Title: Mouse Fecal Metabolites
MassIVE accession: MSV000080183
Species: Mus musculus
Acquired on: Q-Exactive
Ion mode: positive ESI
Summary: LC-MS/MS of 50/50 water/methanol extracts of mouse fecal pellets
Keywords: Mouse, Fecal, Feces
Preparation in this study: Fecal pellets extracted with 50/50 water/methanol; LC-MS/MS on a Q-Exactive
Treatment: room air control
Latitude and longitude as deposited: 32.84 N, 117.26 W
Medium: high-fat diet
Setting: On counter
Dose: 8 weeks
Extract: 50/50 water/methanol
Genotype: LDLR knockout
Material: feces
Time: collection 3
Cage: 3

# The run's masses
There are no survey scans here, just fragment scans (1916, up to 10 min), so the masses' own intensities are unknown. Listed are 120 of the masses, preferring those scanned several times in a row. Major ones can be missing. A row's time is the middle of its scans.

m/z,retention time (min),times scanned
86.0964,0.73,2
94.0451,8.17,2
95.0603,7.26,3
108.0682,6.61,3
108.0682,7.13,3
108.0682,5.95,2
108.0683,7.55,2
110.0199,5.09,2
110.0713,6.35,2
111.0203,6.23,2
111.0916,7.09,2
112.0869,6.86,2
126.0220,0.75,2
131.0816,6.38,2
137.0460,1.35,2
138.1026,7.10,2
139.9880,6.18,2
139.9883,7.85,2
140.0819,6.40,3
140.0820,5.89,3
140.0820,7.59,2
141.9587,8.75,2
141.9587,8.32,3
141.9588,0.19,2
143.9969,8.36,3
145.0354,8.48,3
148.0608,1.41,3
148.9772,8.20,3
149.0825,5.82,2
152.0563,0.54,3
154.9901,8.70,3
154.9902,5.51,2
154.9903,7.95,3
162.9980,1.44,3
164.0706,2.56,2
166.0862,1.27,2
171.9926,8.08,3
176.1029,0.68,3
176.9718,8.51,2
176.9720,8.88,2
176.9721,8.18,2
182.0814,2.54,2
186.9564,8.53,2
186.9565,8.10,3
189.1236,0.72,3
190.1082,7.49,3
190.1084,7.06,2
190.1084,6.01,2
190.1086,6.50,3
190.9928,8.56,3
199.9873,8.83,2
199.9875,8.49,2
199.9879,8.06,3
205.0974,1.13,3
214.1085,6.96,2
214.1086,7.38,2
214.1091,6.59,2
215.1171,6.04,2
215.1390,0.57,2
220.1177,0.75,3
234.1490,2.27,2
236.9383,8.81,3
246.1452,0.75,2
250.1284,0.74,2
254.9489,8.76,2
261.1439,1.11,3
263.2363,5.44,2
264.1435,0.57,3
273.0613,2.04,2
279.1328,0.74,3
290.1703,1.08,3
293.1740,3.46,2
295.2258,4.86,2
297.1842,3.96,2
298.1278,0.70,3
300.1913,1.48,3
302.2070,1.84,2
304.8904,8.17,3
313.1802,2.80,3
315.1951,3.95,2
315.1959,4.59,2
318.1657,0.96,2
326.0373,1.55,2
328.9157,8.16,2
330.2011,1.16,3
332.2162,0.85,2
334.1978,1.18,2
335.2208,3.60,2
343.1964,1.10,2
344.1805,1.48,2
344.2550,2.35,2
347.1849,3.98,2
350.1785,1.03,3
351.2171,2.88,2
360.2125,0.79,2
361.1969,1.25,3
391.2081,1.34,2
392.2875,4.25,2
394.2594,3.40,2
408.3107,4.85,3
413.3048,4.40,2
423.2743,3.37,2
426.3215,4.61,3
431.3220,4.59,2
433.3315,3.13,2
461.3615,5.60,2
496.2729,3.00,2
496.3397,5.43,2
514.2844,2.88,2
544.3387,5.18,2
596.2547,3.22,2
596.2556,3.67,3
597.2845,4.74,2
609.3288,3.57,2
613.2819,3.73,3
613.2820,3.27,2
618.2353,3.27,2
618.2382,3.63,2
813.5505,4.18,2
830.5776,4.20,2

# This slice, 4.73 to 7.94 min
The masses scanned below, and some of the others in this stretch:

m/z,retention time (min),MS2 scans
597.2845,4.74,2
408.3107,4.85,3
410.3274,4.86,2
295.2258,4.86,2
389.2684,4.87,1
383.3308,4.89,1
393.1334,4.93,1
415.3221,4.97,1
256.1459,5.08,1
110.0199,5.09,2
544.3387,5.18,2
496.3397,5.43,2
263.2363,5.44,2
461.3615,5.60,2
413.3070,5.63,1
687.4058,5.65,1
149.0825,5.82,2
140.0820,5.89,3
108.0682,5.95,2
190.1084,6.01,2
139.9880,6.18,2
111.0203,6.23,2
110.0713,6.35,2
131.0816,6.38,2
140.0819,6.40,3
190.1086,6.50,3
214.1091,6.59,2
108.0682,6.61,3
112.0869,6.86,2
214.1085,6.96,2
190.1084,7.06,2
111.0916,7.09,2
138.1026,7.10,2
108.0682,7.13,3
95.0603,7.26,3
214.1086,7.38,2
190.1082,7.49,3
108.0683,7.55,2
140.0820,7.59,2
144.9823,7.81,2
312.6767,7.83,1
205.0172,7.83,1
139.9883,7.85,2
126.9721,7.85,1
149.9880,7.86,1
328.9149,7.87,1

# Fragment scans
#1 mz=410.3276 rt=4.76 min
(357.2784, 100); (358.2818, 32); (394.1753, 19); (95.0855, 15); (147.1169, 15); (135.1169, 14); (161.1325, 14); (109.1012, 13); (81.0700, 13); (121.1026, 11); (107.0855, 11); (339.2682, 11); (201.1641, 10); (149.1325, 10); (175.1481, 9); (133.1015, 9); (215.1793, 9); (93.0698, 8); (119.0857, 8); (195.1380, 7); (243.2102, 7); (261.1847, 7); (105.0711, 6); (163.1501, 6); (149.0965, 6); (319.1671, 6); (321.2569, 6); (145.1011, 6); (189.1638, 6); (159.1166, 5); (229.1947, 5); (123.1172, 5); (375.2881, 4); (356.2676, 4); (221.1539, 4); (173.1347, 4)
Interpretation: [M+NH4]+ of ChenoDeoxyCholic acid (C24H40O4); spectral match. CC(CCC(=O)O)C1CCC2C3C(O)CC4CC(O)CCC4(C)C3CCC12C The spectrum does not separate it from Deoxycholic acid (CC(CCC(=O)O)C1CCC2C3CCC4CC(O)CCC4(C)C3CC(O)C12C).
Peak formulas, by exact mass: 81.0700 C6H9+ | 93.0698 C7H9+ | 95.0855 C7H11+ | 105.0711 C8H9+ | 107.0855 C8H11+ | 109.1012 C8H13+ | 119.0857 C9H11+ | 123.1172 C9H15+ | 133.1015 C10H13+ | 135.1169 C10H15+ | 145.1011 C11H13+ | 147.1169 C11H15+ | 149.1325 C11H17+ | 159.1166 C12H15+ | 161.1325 C12H17+ | 175.1481 C13H19+ | 189.1638 C14H21+ | 195.1380 C12H19O2+ | 201.1641 C15H21+ | 215.1793 C16H23+ | 221.1539 C14H21O2+ | 321.2569 C24H33+ | 339.2682 C24H35O+ | 357.2784 C24H37O2+ (2 H2O + NH3 lost) | 375.2881 C24H39O3+ (H2O + NH3 lost)

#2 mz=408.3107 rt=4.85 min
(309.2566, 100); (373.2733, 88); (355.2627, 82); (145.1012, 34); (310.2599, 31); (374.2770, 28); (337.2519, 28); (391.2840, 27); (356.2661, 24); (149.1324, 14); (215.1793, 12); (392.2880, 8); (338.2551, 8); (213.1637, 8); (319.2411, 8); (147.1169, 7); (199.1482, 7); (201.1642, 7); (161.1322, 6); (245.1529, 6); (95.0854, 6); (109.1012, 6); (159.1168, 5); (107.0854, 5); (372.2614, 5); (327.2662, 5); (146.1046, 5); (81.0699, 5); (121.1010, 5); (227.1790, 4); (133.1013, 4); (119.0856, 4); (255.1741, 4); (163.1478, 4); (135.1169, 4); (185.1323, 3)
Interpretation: Level 3: C24H38O4 | [M+NH4]+ | 12-Ketolithocholic acid or isomer | CC(CCC(=O)O)C1CCC2C3CCC4CC(O)CCC4(C)C3CC(=O)C12C.
Peak formulas, by exact mass: 81.0699 C6H9+ | 95.0854 C7H11+ | 107.0854 C8H11+ | 109.1012 C8H13+ | 119.0856 C9H11+ | 121.1010 C9H13+ | 133.1013 C10H13+ | 135.1169 C10H15+ | 145.1012 C11H13+ | 147.1169 C11H15+ | 149.1324 C11H17+ | 159.1168 C12H15+ | 161.1322 C12H17+ | 163.1478 C12H19+ | 185.1323 C14H17+ | 199.1482 C15H19+ | 201.1642 C15H21+ | 213.1637 C16H21+ | 215.1793 C16H23+ | 309.2566 C23H33+ | 337.2519 C24H33O+ | 355.2627 C24H35O2+ (2 H2O + NH3 lost) | 373.2733 C24H37O3+ (H2O + NH3 lost) | 391.2840 C24H39O4+ (NH3 lost)

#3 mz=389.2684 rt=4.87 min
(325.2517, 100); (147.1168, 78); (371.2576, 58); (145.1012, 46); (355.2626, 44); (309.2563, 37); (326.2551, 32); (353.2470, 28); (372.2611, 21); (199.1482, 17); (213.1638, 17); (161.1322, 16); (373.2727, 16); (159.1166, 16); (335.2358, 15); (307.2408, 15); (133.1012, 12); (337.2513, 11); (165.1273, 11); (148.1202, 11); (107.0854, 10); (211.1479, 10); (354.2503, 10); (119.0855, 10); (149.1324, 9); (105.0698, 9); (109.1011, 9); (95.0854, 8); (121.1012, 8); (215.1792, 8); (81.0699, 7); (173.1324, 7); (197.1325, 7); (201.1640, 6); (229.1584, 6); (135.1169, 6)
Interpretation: Composition C24H37O4+; not identified further.
Peak formulas, by exact mass: 81.0699 C6H9+ | 95.0854 C7H11+ | 105.0698 C8H9+ | 107.0854 C8H11+ | 109.1011 C8H13+ | 119.0855 C9H11+ | 121.1012 C9H13+ | 133.1012 C10H13+ | 135.1169 C10H15+ | 145.1012 C11H13+ | 147.1168 C11H15+ | 149.1324 C11H17+ | 159.1166 C12H15+ | 161.1322 C12H17+ | 165.1273 C11H17O+ | 173.1324 C13H17+ | 197.1325 C15H17+ | 199.1482 C15H19+ | 201.1640 C15H21+ | 211.1479 C16H19+ | 213.1638 C16H21+ | 215.1792 C16H23+ | 229.1584 C16H21O+ | 307.2408 C23H31+ | 309.2563 C23H33+ (CH4O4 lost) | 325.2517 C23H33O+ (CH2O2 + H2O lost) | 335.2358 C24H31O+ (3 H2O lost) | 353.2470 C24H33O2+ (2 H2O lost) | 371.2576 C24H35O3+ (H2O lost)

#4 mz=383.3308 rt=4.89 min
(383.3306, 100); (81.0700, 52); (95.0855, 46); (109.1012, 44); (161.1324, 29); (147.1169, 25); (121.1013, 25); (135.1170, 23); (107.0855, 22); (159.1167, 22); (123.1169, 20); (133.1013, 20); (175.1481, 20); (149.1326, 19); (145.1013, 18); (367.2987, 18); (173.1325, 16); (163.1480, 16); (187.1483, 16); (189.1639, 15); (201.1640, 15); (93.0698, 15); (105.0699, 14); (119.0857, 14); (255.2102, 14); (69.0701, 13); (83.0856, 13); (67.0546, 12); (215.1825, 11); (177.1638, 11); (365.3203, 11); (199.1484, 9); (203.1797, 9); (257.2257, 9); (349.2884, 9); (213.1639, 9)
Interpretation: Composition C27H43O+; not identified further. Likely class: Steroids and steroid derivatives.
Ranked candidates for C27H46O3 [M+H-2H2O]+: Dihydroxycholesterol, CC(CCCC(C)C1CCC2C3CC=C4CC(O)CCC4(C)C3CCC12C)C(O)O (0.06) | CC(CCCC(C)C1CCC2C3CC=C4CC(O)CCC4(C)C3CCC12C)COO (0.04) | none of these (0.90)
Peak formulas, by exact mass: 67.0546 C5H7+ | 69.0701 C5H9+ | 81.0700 C6H9+ | 83.0856 C6H11+ | 93.0698 C7H9+ | 95.0855 C7H11+ | 105.0699 C8H9+ | 107.0855 C8H11+ | 109.1012 C8H13+ | 119.0857 C9H11+ | 121.1013 C9H13+ | 123.1169 C9H15+ | 133.1013 C10H13+ | 135.1170 C10H15+ | 145.1013 C11H13+ | 147.1169 C11H15+ | 149.1326 C11H17+ | 159.1167 C12H15+ | 161.1324 C12H17+ | 163.1480 C12H19+ | 173.1325 C13H17+ | 175.1481 C13H19+ | 177.1638 C13H21+ | 187.1483 C14H19+ | 189.1639 C14H21+ | 199.1484 C15H19+ | 201.1640 C15H21+ | 203.1797 C15H23+ | 213.1639 C16H21+ | 255.2102 C19H27+ | 257.2257 C19H29+ | 349.2884 C26H37+ | 365.3203 C27H41+ (H2O lost) | 367.2987 C26H39O+ (CH4 lost) | 383.3306 precursor

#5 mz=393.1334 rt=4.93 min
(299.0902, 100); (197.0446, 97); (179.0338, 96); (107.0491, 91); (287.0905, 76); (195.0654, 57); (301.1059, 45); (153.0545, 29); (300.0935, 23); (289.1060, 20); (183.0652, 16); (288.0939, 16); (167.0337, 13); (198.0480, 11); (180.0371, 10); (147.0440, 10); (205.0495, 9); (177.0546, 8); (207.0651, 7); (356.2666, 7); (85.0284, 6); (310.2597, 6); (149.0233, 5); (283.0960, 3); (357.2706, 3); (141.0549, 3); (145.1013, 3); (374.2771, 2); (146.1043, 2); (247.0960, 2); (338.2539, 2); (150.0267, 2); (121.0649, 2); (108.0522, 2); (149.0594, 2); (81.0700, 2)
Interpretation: Likely formula C23H20O6 ([M+H]+, ion C23H21O6+).
Ranked candidates for C23H20O6 [M+H]+: COc1cc(O)c(Cc2ccccc2O)c(O)c1C(=O)C=Cc1ccc(O)cc1 (0.17) | methylphelligrin A, COc1cc2c(c(O)c1Cc1ccccc1O)C(=O)CC(c1ccc(O)cc1)O2 (0.14) | Methylphelligrin B, COc1cc(O)c2c(c1Cc1ccccc1O)OC(c1ccc(O)cc1)CC2=O (0.11) | COc1cc(O)c(Cc2ccccc2O)c2c1C(=O)CC(c1ccc(O)cc1)O2 (in silico) (0.10) | none of these (0.48)
Peak formulas, by exact mass: 85.0284 C4H5O2+ | 107.0491 C7H7O+ | 147.0440 C9H7O2+ | 149.0233 C8H5O3+ | 153.0545 C8H9O3+ | 167.0337 C8H7O4+ | 177.0546 C10H9O3+ | 179.0338 C9H7O4+ | 183.0652 C9H11O4+ | 195.0654 C10H11O4+ | 197.0446 C9H9O5+ | 205.0495 C11H9O4+ | 207.0651 C11H11O4+ | 287.0905 C16H15O5+ | 289.1060 C16H17O5+ | 299.0902 C17H15O5+ (C6H6O lost) | 301.1059 C17H17O5+ (C6H4O lost)

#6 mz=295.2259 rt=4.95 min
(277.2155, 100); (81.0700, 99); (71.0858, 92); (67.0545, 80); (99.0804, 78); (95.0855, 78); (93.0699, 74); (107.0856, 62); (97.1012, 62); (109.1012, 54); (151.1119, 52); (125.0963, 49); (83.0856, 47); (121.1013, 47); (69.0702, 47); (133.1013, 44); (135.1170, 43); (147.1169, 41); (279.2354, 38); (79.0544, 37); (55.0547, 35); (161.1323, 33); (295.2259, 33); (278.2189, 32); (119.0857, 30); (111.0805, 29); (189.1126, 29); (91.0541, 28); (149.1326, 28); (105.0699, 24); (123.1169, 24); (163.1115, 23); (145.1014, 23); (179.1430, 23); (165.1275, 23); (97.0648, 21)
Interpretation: Composition C18H31O3+; not identified further.
Peak formulas, by exact mass: 55.0547 C4H7+ | 67.0545 C5H7+ | 69.0702 C5H9+ | 71.0858 C5H11+ | 79.0544 C6H7+ | 81.0700 C6H9+ | 83.0856 C6H11+ | 91.0541 C7H7+ | 93.0699 C7H9+ | 95.0855 C7H11+ | 97.0648 C6H9O+ | 97.1012 C7H13+ | 99.0804 C6H11O+ | 105.0699 C8H9+ | 107.0856 C8H11+ | 109.1012 C8H13+ | 111.0805 C7H11O+ | 119.0857 C9H11+ | 121.1013 C9H13+ | 123.1169 C9H15+ | 125.0963 C8H13O+ | 133.1013 C10H13+ | 135.1170 C10H15+ | 145.1014 C11H13+ | 147.1169 C11H15+ | 149.1326 C11H17+ | 151.1119 C10H15O+ | 161.1323 C12H17+ | 163.1115 C11H15O+ | 165.1275 C11H17O+ | 179.1430 C12H19O+ | 277.2155 C18H29O2+ (H2O lost) | 295.2259 precursor

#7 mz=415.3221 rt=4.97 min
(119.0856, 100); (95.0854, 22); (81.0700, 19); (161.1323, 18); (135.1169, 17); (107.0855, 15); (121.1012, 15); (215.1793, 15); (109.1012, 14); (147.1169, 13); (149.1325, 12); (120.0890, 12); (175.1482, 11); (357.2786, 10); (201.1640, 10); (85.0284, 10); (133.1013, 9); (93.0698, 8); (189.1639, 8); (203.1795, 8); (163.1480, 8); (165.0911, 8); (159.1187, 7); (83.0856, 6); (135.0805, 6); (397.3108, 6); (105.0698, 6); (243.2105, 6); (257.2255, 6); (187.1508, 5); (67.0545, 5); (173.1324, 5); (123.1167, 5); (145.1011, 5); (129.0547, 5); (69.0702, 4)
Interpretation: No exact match. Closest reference: Obeticholic acid, CCC1C(O)C2C3CCC(C(C)CCC(=O)O)C3(C)CCC2C2(C)CCC(O)CC12 ([M+H-H2O]+ 403.3207), shifted by +12.0000 (+C). Ion formula C27H43O3+. Treat the relationship as a lead only.
Peak formulas, by exact mass: 67.0545 C5H7+ | 69.0702 C5H9+ | 81.0700 C6H9+ | 83.0856 C6H11+ | 93.0698 C7H9+ | 95.0854 C7H11+ | 105.0698 C8H9+ | 107.0855 C8H11+ | 109.1012 C8H13+ | 119.0856 C9H11+ | 121.1012 C9H13+ | 123.1167 C9H15+ | 133.1013 C10H13+ | 135.0805 C9H11O+ | 135.1169 C10H15+ | 145.1011 C11H13+ | 147.1169 C11H15+ | 149.1325 C11H17+ | 161.1323 C12H17+ | 163.1480 C12H19+ | 165.0911 C10H13O2+ | 173.1324 C13H17+ | 175.1482 C13H19+ | 189.1639 C14H21+ | 201.1640 C15H21+ | 203.1795 C15H23+ | 215.1793 C16H23+ | 243.2105 C18H27+

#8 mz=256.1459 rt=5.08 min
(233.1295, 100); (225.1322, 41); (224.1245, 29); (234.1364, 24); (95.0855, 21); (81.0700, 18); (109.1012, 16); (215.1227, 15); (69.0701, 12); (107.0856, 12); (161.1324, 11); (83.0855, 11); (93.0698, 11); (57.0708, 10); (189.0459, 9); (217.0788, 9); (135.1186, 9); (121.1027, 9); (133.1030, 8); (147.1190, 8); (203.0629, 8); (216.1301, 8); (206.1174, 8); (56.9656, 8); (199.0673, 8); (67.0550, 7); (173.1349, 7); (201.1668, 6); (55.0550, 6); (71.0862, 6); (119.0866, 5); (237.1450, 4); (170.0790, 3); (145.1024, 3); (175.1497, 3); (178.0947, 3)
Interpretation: Fragments with one fitting formula: 161.1324 C12H17+, 119.0866 C9H11+, 109.1012 C8H13+, 107.0856 C8H11+, 95.0855 C7H11+, 93.0698 C7H9+, 83.0855 C6H11+, 81.0700 C6H9+, 71.0862 C5H11+, 69.0701 C5H9+, 67.0550 C5H7+, 57.0708 C4H9+, 55.0550 C4H7+.

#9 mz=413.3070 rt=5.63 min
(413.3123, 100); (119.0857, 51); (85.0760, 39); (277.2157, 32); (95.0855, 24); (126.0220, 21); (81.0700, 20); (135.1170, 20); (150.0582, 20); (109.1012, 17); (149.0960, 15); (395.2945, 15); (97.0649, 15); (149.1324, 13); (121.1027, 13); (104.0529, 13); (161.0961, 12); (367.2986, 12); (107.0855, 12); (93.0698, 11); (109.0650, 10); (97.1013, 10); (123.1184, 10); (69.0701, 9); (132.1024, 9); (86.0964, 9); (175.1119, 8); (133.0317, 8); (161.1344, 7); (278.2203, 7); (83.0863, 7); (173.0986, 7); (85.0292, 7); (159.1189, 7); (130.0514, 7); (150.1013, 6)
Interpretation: Fragments with one fitting formula: 149.1324 C11H17+, 135.1170 C10H15+, 132.1024 C6H14NO2+, 119.0857 C9H11+, 109.1012 C8H13+, 107.0855 C8H11+, 97.1013 C7H13+, 95.0855 C7H11+, 93.0698 C7H9+, 86.0964 C5H12N+, 85.0760 C4H9N2+, 85.0292 C4H5O2+, 83.0863 C6H11+, 81.0700 C6H9+, 69.0701 C5H9+.

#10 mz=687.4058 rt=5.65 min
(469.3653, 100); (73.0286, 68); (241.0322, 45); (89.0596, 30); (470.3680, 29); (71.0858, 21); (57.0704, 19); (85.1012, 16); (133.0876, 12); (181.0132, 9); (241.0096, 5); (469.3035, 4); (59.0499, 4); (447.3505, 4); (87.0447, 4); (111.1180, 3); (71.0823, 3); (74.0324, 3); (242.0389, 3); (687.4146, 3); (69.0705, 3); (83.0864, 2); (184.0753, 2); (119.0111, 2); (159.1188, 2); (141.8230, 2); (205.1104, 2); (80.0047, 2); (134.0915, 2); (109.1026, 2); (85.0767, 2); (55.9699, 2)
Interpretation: Likely formula C37H60O10 ([M+Na]+, ion C37H60NaO10+). Another ion of the same compound would help confirm this.
Peak formulas, by exact mass: 57.0704 C4H9+ | 71.0858 C5H11+ | 73.0286 C3H5O2+ | 85.1012 C6H13+ | 181.0132 C8H5O5+ | 241.0096 C11H6NaO5+ | 241.0322 C8H10NaO7+ | 687.4146 precursor

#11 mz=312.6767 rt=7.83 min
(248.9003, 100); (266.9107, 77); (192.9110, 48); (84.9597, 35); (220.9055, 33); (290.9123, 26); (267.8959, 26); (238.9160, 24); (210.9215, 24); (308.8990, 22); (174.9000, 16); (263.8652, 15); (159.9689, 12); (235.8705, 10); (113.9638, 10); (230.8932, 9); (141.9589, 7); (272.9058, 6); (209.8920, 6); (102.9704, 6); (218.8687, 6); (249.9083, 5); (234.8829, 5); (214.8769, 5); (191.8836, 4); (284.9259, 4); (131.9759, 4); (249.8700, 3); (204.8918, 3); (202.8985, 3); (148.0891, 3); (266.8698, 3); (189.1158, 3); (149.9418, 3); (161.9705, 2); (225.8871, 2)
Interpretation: Reads as inorganic or metal-containing ion.

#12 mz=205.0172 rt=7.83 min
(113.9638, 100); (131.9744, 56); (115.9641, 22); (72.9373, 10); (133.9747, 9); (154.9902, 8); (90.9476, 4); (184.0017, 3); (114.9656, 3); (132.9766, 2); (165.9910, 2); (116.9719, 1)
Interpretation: Reads as inorganic or metal-containing ion.

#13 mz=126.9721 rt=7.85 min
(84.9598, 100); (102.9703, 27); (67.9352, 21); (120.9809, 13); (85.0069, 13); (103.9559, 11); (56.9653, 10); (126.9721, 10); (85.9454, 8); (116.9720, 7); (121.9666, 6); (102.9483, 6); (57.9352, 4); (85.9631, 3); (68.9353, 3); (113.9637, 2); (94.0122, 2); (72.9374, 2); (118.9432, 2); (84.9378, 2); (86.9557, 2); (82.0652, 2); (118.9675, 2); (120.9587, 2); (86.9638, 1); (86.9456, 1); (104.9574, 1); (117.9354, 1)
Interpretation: Reads as inorganic or metal-containing ion.

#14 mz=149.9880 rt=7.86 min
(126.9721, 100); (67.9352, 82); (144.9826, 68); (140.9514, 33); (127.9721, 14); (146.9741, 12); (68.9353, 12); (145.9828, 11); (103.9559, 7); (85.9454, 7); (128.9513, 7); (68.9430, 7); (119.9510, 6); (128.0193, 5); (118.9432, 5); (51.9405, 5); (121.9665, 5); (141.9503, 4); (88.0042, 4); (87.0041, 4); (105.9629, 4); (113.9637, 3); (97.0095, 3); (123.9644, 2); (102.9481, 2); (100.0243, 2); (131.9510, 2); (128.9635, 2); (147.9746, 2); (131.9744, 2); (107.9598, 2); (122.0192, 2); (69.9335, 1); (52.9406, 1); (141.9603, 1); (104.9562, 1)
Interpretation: Reads as inorganic or metal-containing ion.

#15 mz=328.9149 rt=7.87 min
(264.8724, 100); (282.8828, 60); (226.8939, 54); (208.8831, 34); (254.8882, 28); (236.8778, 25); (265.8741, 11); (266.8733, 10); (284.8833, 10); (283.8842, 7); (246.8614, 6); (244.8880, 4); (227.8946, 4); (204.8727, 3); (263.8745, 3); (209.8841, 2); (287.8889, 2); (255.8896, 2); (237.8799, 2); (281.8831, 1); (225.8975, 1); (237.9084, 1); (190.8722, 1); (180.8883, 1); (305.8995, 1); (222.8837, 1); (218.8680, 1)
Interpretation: Reads as inorganic or metal-containing ion.

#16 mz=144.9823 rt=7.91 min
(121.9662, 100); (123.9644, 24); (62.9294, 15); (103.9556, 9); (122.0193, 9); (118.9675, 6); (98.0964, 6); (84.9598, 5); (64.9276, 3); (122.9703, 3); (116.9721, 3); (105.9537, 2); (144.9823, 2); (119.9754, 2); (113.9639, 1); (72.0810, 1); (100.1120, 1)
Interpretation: Reads as inorganic or metal-containing ion.

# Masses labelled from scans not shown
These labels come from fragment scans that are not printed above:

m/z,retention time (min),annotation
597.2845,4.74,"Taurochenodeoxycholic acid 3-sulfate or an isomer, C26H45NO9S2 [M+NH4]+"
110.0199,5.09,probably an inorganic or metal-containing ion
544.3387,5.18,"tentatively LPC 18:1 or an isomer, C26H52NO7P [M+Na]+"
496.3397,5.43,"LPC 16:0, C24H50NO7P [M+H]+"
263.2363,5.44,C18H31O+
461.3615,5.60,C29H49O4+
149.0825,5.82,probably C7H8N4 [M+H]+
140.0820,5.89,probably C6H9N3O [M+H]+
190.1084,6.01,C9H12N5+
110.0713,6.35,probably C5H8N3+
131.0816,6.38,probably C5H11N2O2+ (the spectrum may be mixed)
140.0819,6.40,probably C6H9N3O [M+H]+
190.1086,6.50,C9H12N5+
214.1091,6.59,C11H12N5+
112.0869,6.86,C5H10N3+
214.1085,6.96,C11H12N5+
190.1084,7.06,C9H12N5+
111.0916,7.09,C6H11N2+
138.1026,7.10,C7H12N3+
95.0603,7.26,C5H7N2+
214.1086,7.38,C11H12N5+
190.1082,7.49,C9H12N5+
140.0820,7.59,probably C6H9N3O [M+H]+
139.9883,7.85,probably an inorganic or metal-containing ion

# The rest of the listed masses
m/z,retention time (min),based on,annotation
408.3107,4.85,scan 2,"tentatively 12-Ketolithocholic acid or an isomer, C24H38O4 [M+NH4]+"
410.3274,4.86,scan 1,"putatively ChenoDeoxyCholic acid or an isomer, C24H40O4 [M+NH4]+"
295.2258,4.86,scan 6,C18H31O3+
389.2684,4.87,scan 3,C24H37O4+
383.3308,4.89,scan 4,C27H43O+
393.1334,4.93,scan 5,probably C23H20O6 [M+H]+
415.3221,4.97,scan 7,C27H43O3+
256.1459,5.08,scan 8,unassigned
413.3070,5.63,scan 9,unassigned
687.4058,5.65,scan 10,probably C37H60O10 [M+Na]+
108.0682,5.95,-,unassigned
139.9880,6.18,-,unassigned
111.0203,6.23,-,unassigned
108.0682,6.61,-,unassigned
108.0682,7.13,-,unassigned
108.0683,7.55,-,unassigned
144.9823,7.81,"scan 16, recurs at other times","probably an inorganic or metal-containing ion (perhaps background, or a peak's tail)"
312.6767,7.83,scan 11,probably an inorganic or metal-containing ion
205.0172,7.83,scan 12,probably an inorganic or metal-containing ion
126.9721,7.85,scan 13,probably an inorganic or metal-containing ion
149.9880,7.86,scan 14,probably an inorganic or metal-containing ion
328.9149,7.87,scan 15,probably an inorganic or metal-containing ion